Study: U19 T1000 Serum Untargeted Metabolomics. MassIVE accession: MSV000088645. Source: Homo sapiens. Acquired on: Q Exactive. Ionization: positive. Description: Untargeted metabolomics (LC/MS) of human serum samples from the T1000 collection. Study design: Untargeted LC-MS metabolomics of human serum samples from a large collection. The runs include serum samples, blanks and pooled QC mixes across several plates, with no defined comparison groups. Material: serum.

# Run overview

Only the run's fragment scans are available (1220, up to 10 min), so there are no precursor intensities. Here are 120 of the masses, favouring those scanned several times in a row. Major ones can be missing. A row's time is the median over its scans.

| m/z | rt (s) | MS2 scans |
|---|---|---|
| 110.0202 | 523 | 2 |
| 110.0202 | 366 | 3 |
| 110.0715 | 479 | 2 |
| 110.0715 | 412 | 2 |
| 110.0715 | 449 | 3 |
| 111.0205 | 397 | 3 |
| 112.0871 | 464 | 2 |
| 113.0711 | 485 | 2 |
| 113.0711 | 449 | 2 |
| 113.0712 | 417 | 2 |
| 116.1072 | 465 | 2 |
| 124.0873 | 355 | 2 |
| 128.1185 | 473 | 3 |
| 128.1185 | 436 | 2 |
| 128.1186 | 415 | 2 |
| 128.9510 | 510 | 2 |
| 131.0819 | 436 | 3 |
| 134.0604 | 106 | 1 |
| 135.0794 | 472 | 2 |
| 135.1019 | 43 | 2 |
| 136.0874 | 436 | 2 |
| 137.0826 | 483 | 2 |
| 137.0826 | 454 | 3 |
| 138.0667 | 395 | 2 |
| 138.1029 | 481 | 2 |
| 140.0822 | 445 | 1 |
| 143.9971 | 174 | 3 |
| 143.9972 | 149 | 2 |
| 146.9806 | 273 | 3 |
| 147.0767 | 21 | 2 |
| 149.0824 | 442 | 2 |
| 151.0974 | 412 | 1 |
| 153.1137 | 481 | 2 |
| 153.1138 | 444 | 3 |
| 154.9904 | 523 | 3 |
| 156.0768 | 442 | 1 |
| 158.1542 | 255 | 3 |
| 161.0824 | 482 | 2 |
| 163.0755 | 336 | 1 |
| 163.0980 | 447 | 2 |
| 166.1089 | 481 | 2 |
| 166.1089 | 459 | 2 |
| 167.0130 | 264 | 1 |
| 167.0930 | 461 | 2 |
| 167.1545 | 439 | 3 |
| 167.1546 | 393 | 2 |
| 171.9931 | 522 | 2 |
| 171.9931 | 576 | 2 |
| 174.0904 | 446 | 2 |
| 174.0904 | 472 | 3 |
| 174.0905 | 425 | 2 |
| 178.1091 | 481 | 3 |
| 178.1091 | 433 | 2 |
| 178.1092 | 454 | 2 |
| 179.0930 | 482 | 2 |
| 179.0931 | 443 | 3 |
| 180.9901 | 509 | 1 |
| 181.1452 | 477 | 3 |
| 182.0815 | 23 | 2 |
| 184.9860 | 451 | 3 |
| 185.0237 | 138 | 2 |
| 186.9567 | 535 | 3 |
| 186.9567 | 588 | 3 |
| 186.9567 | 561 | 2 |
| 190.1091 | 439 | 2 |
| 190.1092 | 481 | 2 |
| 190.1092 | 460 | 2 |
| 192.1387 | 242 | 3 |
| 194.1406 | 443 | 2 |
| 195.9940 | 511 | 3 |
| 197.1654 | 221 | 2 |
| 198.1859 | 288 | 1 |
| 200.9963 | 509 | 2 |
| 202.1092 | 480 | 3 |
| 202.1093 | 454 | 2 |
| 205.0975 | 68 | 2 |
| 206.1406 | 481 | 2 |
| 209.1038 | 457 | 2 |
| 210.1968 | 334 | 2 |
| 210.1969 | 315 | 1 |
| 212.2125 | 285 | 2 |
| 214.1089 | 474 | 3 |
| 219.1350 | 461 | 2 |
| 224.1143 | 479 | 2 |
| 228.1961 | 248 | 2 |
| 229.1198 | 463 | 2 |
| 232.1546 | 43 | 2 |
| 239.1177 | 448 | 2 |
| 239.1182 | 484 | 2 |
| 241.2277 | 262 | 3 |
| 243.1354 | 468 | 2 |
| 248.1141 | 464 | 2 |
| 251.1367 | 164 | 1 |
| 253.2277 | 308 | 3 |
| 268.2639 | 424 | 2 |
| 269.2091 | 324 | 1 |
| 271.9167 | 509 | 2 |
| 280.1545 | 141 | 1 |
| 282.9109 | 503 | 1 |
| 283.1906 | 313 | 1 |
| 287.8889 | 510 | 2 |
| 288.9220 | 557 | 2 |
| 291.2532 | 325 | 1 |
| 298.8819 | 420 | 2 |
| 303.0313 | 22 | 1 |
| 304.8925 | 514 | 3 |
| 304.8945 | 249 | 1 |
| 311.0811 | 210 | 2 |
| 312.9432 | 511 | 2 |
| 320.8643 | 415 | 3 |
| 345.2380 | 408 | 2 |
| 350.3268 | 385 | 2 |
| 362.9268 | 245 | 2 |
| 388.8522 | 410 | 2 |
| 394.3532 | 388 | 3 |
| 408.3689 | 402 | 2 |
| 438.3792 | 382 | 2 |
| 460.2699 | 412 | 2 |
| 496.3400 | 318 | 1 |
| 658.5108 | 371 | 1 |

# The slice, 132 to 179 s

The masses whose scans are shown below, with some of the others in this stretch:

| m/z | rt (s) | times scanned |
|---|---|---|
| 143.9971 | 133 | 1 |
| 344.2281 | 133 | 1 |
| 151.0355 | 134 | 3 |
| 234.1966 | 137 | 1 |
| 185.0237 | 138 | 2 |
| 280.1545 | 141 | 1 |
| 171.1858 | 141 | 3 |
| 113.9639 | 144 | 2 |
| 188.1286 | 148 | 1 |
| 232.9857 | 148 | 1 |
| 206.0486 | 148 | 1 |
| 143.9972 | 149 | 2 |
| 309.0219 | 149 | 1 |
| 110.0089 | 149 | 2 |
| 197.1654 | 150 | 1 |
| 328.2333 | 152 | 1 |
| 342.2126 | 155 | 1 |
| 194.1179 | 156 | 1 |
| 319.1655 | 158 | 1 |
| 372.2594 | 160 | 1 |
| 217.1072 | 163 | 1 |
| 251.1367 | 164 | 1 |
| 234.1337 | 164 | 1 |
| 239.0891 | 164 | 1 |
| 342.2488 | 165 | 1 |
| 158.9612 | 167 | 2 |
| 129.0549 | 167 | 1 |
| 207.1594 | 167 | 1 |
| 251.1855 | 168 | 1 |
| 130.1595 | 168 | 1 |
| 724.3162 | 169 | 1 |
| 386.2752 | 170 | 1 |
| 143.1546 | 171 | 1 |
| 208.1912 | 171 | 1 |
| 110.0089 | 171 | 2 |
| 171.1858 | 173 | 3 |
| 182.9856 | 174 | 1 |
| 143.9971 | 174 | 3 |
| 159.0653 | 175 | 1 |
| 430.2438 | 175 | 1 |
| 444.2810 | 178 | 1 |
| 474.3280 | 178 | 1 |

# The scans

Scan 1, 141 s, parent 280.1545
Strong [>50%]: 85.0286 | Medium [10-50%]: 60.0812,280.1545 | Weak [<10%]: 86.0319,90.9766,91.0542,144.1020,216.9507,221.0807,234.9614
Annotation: Composition C15H22NO4+; not identified further. This scan alone may not settle the call.
Peak assignments: 280.1545 precursor; 221.0807 C12H13O4+ (loss of C3H9N); 144.1020 C7H14NO2+; 91.0542 C7H7+; 85.0286 C4H5O2+; 60.0812 C3H10N+

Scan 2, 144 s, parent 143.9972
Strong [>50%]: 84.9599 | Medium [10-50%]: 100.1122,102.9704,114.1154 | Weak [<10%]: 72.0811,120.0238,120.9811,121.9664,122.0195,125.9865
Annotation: No formula scored well. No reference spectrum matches.

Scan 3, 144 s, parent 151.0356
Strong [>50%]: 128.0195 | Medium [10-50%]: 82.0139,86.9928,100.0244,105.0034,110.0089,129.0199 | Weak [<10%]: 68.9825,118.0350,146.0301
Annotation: Likely magnesium adduct ion: MgC5H7N2O2+.

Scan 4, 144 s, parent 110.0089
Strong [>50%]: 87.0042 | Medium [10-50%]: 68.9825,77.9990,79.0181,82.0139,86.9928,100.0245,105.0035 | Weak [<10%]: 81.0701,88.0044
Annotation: Likely magnesium adduct ion: MgC3H4NO2+.

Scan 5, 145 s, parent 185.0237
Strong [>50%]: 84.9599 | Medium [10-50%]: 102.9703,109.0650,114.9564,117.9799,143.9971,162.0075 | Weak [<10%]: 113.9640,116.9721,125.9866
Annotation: Likely inorganic or metal-containing ion.

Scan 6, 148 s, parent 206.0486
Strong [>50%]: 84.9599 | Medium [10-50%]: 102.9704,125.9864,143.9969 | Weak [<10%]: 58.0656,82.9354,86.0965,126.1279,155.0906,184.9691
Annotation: Low-mass fragments fit 86.0965 C5H12N+, 58.0656 C3H8N+. No formula scored well. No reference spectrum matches.

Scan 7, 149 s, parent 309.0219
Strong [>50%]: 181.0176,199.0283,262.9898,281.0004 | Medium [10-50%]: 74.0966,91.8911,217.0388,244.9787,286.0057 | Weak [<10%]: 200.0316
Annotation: Likely calcium adduct ion: CaC11H13N2O4S+.

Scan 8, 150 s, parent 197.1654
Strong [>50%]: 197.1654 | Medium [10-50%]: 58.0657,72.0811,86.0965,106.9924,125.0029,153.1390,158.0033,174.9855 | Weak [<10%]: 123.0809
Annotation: Ion formula probably C11H21N2O+.
Peak assignments: 197.1654 precursor; 153.1390 C9H17N2+ (loss of C2H4O); 123.0809 C8H11O+ (loss of C3H10N2); 86.0965 C5H12N+; 72.0811 C4H10N+; 58.0657 C3H8N+

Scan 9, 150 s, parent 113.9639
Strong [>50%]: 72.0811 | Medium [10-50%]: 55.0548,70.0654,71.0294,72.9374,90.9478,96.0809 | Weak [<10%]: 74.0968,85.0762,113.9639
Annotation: No formula scored well. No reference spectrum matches.

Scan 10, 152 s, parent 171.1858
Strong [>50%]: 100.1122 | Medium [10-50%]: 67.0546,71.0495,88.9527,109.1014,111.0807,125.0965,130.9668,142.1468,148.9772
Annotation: Likely formula C10H22N2 ([M+H]+, ion C10H23N2+).
Peak assignments: 100.1122 C6H14N+ (loss of C4H9N); 67.0546 C5H7+

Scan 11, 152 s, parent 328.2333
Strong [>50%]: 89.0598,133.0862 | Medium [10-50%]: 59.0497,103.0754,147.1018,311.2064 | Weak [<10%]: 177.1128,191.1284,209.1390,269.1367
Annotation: [M+NH4]+ of C14H30O7; best candidate, uncertain: COCCOCCOCCOCCOCCOCCOC. Class: Organooxygen compounds.
Peak assignments: 311.2064 C14H31O7+ (loss of NH3); 209.1390 C9H21O5+; 177.1128 C8H17O4+; 147.1018 C7H15O3+; 133.0862 C6H13O3+; 103.0754 C5H11O2+; 89.0598 C4H9O2+; 59.0497 C3H7O+
Structure candidates for C14H30O7 [M+NH4]+, most likely first: COCCOCCOCCOCCOCCOCCOC 59%; not listed 41%

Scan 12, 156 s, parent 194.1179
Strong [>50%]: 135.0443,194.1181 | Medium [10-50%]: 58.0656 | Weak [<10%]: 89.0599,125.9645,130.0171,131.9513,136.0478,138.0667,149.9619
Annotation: Ion formula probably C11H16NO2+.
Peak assignments: 194.1181 precursor; 135.0443 C8H7O2+ (loss of C3H9N); 58.0656 C3H8N+
Structure candidates for C11H16NO2 [M]+, most likely first: (3-carboxyphenyl)methyl-trimethylazanium, C[N+](C)(C)Cc1cccc(C(=O)O)c1 39%; (4-carboxyphenyl)methyl-trimethylazanium, C[N+](C)(C)Cc1ccc(C(=O)O)cc1 5%; not listed 56%

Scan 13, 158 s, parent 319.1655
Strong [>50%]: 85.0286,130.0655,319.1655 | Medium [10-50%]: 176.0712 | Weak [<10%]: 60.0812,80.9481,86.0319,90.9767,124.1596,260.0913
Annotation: [M+H]+ of C17H22N2O4; best candidate, uncertain: C[N+](C)(C)CC(CC(=O)[O-])OC(=O)Cc1c[nH]c2ccccc12.
Peak assignments: 319.1655 precursor; 260.0913 C14H14NO4+ (loss of C3H9N); 176.0712 C10H10NO2+; 130.0655 C9H8N+; 85.0286 C4H5O2+; 60.0812 C3H10N+
Structure candidates for C17H22N2O4 [M+H]+, most likely first: C[N+](C)(C)CC(CC(=O)[O-])OC(=O)Cc1c[nH]c2ccccc12 60%; not listed 40%

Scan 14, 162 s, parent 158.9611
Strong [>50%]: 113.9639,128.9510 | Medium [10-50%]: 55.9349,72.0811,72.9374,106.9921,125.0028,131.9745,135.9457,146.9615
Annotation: Likely inorganic or metal-containing ion.

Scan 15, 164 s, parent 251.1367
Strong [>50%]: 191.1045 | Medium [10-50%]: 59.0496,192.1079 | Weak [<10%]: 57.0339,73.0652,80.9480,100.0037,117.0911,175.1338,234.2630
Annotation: Low-mass fragments fit 73.0652 C4H9O+, 59.0496 C3H7O+. No formula scored well. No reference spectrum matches.

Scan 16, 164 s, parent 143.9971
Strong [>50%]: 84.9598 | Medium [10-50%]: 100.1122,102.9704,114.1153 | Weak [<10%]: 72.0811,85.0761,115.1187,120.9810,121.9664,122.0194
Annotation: No formula scored well. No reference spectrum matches.

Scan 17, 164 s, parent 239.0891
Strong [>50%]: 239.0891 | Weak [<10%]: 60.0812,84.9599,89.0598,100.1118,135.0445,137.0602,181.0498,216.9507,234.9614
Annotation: Composition C10H16NaO5+; not identified further. This ion alone may not settle the call.

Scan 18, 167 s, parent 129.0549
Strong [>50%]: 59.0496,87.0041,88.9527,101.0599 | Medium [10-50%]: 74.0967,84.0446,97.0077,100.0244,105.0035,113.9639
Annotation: Losses from the precursor: CO to 101.0599. Low-mass fragments fit 101.0599 C5H9O2+, 84.0446 C4H6NO+, 59.0496 C3H7O+. Commonly read as 84.0446 (glutamate or glutamine fragment), though other structures fit. No formula scored well. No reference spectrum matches.

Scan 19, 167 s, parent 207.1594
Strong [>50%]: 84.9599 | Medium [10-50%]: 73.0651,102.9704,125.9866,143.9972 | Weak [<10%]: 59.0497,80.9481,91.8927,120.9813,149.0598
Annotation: Likely formula C10H22O4 ([M+H]+, ion C10H23O4+). Some main peaks are unassigned, so the spectrum may be mixed.

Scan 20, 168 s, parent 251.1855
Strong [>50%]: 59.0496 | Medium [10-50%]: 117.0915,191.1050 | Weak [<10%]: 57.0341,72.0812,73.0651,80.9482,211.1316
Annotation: [M+H]+ of C12H26O5; best candidate, uncertain: Tetrapropylene glycol, CC(O)COC(C)COC(C)COC(C)CO. Class: Organooxygen compounds.
Peak assignments: 117.0915 C6H13O2+; 73.0651 C4H9O+; 59.0496 C3H7O+; 57.0341 C3H5O+
Structure candidates for C12H26O5 [M+H]+, most likely first: Tetrapropylene glycol, CC(O)COC(C)COC(C)COC(C)CO 52%; CC(O)COC(C)COCC(C)OCC(C)O 5%; 1-[2-[2-(2-hydroxypropoxy)propoxy]propoxy]propan-2-ol, CC(O)COCC(C)OCC(C)OCC(C)O 5%; CC(O)COCC(C)OC(C)COCC(C)O 5%; not listed 33%

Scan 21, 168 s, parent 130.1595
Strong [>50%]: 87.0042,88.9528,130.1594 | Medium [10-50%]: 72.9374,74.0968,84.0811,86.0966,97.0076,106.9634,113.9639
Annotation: Ion formula probably C8H20N+. This scan alone may not settle the call. Some main peaks are unassigned, so the spectrum may be mixed.

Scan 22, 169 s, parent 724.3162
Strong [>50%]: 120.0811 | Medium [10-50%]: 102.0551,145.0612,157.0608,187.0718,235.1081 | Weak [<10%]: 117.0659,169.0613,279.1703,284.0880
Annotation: Low-mass fragments fit 169.0613 C7H9N2O3+, 157.0608 C6H9N2O3+, 145.0612 C5H9N2O3+, 120.0811 C8H10N+, 117.0659 C4H9N2O2+, 102.0551 C4H8NO2+. Commonly read as 120.0811 (phenylalanine immonium), though other structures fit. No formula scored well. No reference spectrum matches.

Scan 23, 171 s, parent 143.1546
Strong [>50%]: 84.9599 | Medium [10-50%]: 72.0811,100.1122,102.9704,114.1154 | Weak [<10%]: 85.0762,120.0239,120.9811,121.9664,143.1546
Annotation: Likely formula C8H18N2 ([M+H]+, ion C8H19N2+). Some main peaks are unassigned, so the spectrum may be mixed.

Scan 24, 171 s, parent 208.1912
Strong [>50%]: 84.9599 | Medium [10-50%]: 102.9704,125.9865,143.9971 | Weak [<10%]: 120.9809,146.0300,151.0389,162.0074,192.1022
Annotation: Ion formula probably C10H26NO3+. This spectrum alone may not be enough to confirm it. Some main peaks are unassigned, so the spectrum may be mixed.

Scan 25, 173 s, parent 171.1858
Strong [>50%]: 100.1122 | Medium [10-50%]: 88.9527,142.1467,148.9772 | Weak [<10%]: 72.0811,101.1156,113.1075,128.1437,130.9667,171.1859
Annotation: Likely formula C10H22N2 ([M+H]+, ion C10H23N2+).
Peak assignments: 171.1859 precursor; 128.1437 C8H18N+ (loss of C2H5N); 113.1075 C6H13N2+ (loss of C4H10); 100.1122 C6H14N+ (loss of C4H9N); 72.0811 C4H10N+ (loss of C6H13N)
Structure candidates for C10H22N2 [M+H]+, most likely first: N,N,N',N'-tetraethylethene-1,2-diamine, CCN(C=CN(CC)CC)CC 17%; not listed 83%

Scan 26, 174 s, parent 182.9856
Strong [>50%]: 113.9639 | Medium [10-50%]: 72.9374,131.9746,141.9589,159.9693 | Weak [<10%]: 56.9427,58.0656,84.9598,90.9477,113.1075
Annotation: Likely inorganic or metal-containing ion.

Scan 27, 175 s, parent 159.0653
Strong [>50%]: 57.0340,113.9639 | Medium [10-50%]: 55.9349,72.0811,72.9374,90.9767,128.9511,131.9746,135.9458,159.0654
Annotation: Composition C7H11O4+; not identified further. This scan alone may not settle the call. Some main peaks are unassigned, so the spectrum may be mixed.

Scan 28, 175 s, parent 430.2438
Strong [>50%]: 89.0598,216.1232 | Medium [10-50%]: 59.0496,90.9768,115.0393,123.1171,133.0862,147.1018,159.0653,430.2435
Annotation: [M+H]+ of C21H35NO8; best candidate, uncertain: COC(=O)CCC(=O)OCCN1C(C)(C)CC(OC(=O)CCC(=O)OC)CC1(C)C.
Peak assignments: 430.2435 precursor; 216.1232 C10H18NO4+; 159.0653 C7H11O4+; 147.1018 C7H15O3+; 133.0862 C6H13O3+; 123.1171 C9H15+; 115.0393 C5H7O3+; 89.0598 C4H9O2+; 59.0496 C3H7O+
Structure candidates for C21H35NO8 [M+H]+, most likely first: COC(=O)CCC(=O)OCCN1C(C)(C)CC(OC(=O)CCC(=O)OC)CC1(C)C 66%; not listed 34%

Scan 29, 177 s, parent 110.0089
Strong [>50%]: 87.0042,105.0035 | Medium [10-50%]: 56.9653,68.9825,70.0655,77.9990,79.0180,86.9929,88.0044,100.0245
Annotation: Likely magnesium adduct ion: MgC3H4NO2+.

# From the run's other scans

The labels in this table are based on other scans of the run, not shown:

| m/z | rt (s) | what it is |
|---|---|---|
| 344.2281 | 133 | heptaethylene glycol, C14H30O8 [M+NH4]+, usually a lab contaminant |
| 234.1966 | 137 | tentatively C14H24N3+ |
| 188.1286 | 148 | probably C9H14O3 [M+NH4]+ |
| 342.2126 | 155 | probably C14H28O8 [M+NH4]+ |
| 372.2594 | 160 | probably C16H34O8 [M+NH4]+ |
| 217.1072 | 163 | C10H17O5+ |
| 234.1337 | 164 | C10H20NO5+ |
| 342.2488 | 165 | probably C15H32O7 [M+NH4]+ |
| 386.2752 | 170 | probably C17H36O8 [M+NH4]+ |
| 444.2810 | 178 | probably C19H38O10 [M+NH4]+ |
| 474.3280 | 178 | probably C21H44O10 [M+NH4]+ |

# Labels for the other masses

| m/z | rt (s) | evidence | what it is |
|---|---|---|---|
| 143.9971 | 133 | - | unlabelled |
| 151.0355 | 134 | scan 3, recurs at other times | probably a magnesium adduct ion (perhaps background, or a peak's tail) |
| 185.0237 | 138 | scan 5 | probably an inorganic or metal-containing ion |
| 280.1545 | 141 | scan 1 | probably C15H22NO4+ |
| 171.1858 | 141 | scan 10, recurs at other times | probably C10H22N2 [M+H]+ (perhaps background, or a peak's tail) |
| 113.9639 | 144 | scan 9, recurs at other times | unlabelled (perhaps background, or a peak's tail) |
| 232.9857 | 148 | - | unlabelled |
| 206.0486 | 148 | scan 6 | unlabelled |
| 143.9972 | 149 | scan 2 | unlabelled |
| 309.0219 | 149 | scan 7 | probably a calcium adduct ion |
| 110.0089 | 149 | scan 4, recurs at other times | probably a magnesium adduct ion (perhaps background, or a peak's tail) |
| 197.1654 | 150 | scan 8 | tentatively C11H21N2O+ |
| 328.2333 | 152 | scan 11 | tentatively COCCOCCOCCOCCOCCOCCOC, C14H30O7 [M+NH4]+, usually a lab contaminant |
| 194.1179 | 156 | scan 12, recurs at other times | tentatively C11H16NO2+ (perhaps background, or a peak's tail) |
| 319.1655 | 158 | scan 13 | tentatively C[N+](C)(C)CC(CC(=O)[O-])OC(=O)Cc1c[nH]c2ccccc12, C17H22N2O4 [M+H]+ |
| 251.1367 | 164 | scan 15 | unlabelled |
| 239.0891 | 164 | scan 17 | probably C10H16NaO5+ |
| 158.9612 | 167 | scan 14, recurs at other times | probably an inorganic or metal-containing ion (perhaps background, or a peak's tail) |
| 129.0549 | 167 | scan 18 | unlabelled |
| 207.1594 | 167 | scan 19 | probably C10H22O4 [M+H]+ (the spectrum may be mixed) |
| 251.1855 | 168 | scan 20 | tentatively Tetrapropylene glycol, C12H26O5 [M+H]+, usually a lab contaminant |
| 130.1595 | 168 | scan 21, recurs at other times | tentatively C8H20N+ (the spectrum may be mixed) (perhaps background, or a peak's tail) |
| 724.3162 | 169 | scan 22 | unlabelled |
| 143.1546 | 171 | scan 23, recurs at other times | probably C8H18N2 [M+H]+ (the spectrum may be mixed) (perhaps background, or a peak's tail) |
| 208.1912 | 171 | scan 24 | tentatively C10H26NO3+ (the spectrum may be mixed) |
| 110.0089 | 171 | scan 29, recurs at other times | probably a magnesium adduct ion (perhaps background, or a peak's tail) |
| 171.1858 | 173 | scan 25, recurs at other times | probably C10H22N2 [M+H]+ (perhaps background, or a peak's tail) |
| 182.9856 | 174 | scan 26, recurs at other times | probably an inorganic or metal-containing ion (perhaps background, or a peak's tail) |
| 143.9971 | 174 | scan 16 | unlabelled |
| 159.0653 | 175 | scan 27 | probably C7H11O4+ (the spectrum may be mixed) |
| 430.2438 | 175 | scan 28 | tentatively COC(=O)CCC(=O)OCCN1C(C)(C)CC(OC(=O)CCC(=O)OC)CC1(C)C, C21H35NO8 [M+H]+, usually a lab contaminant |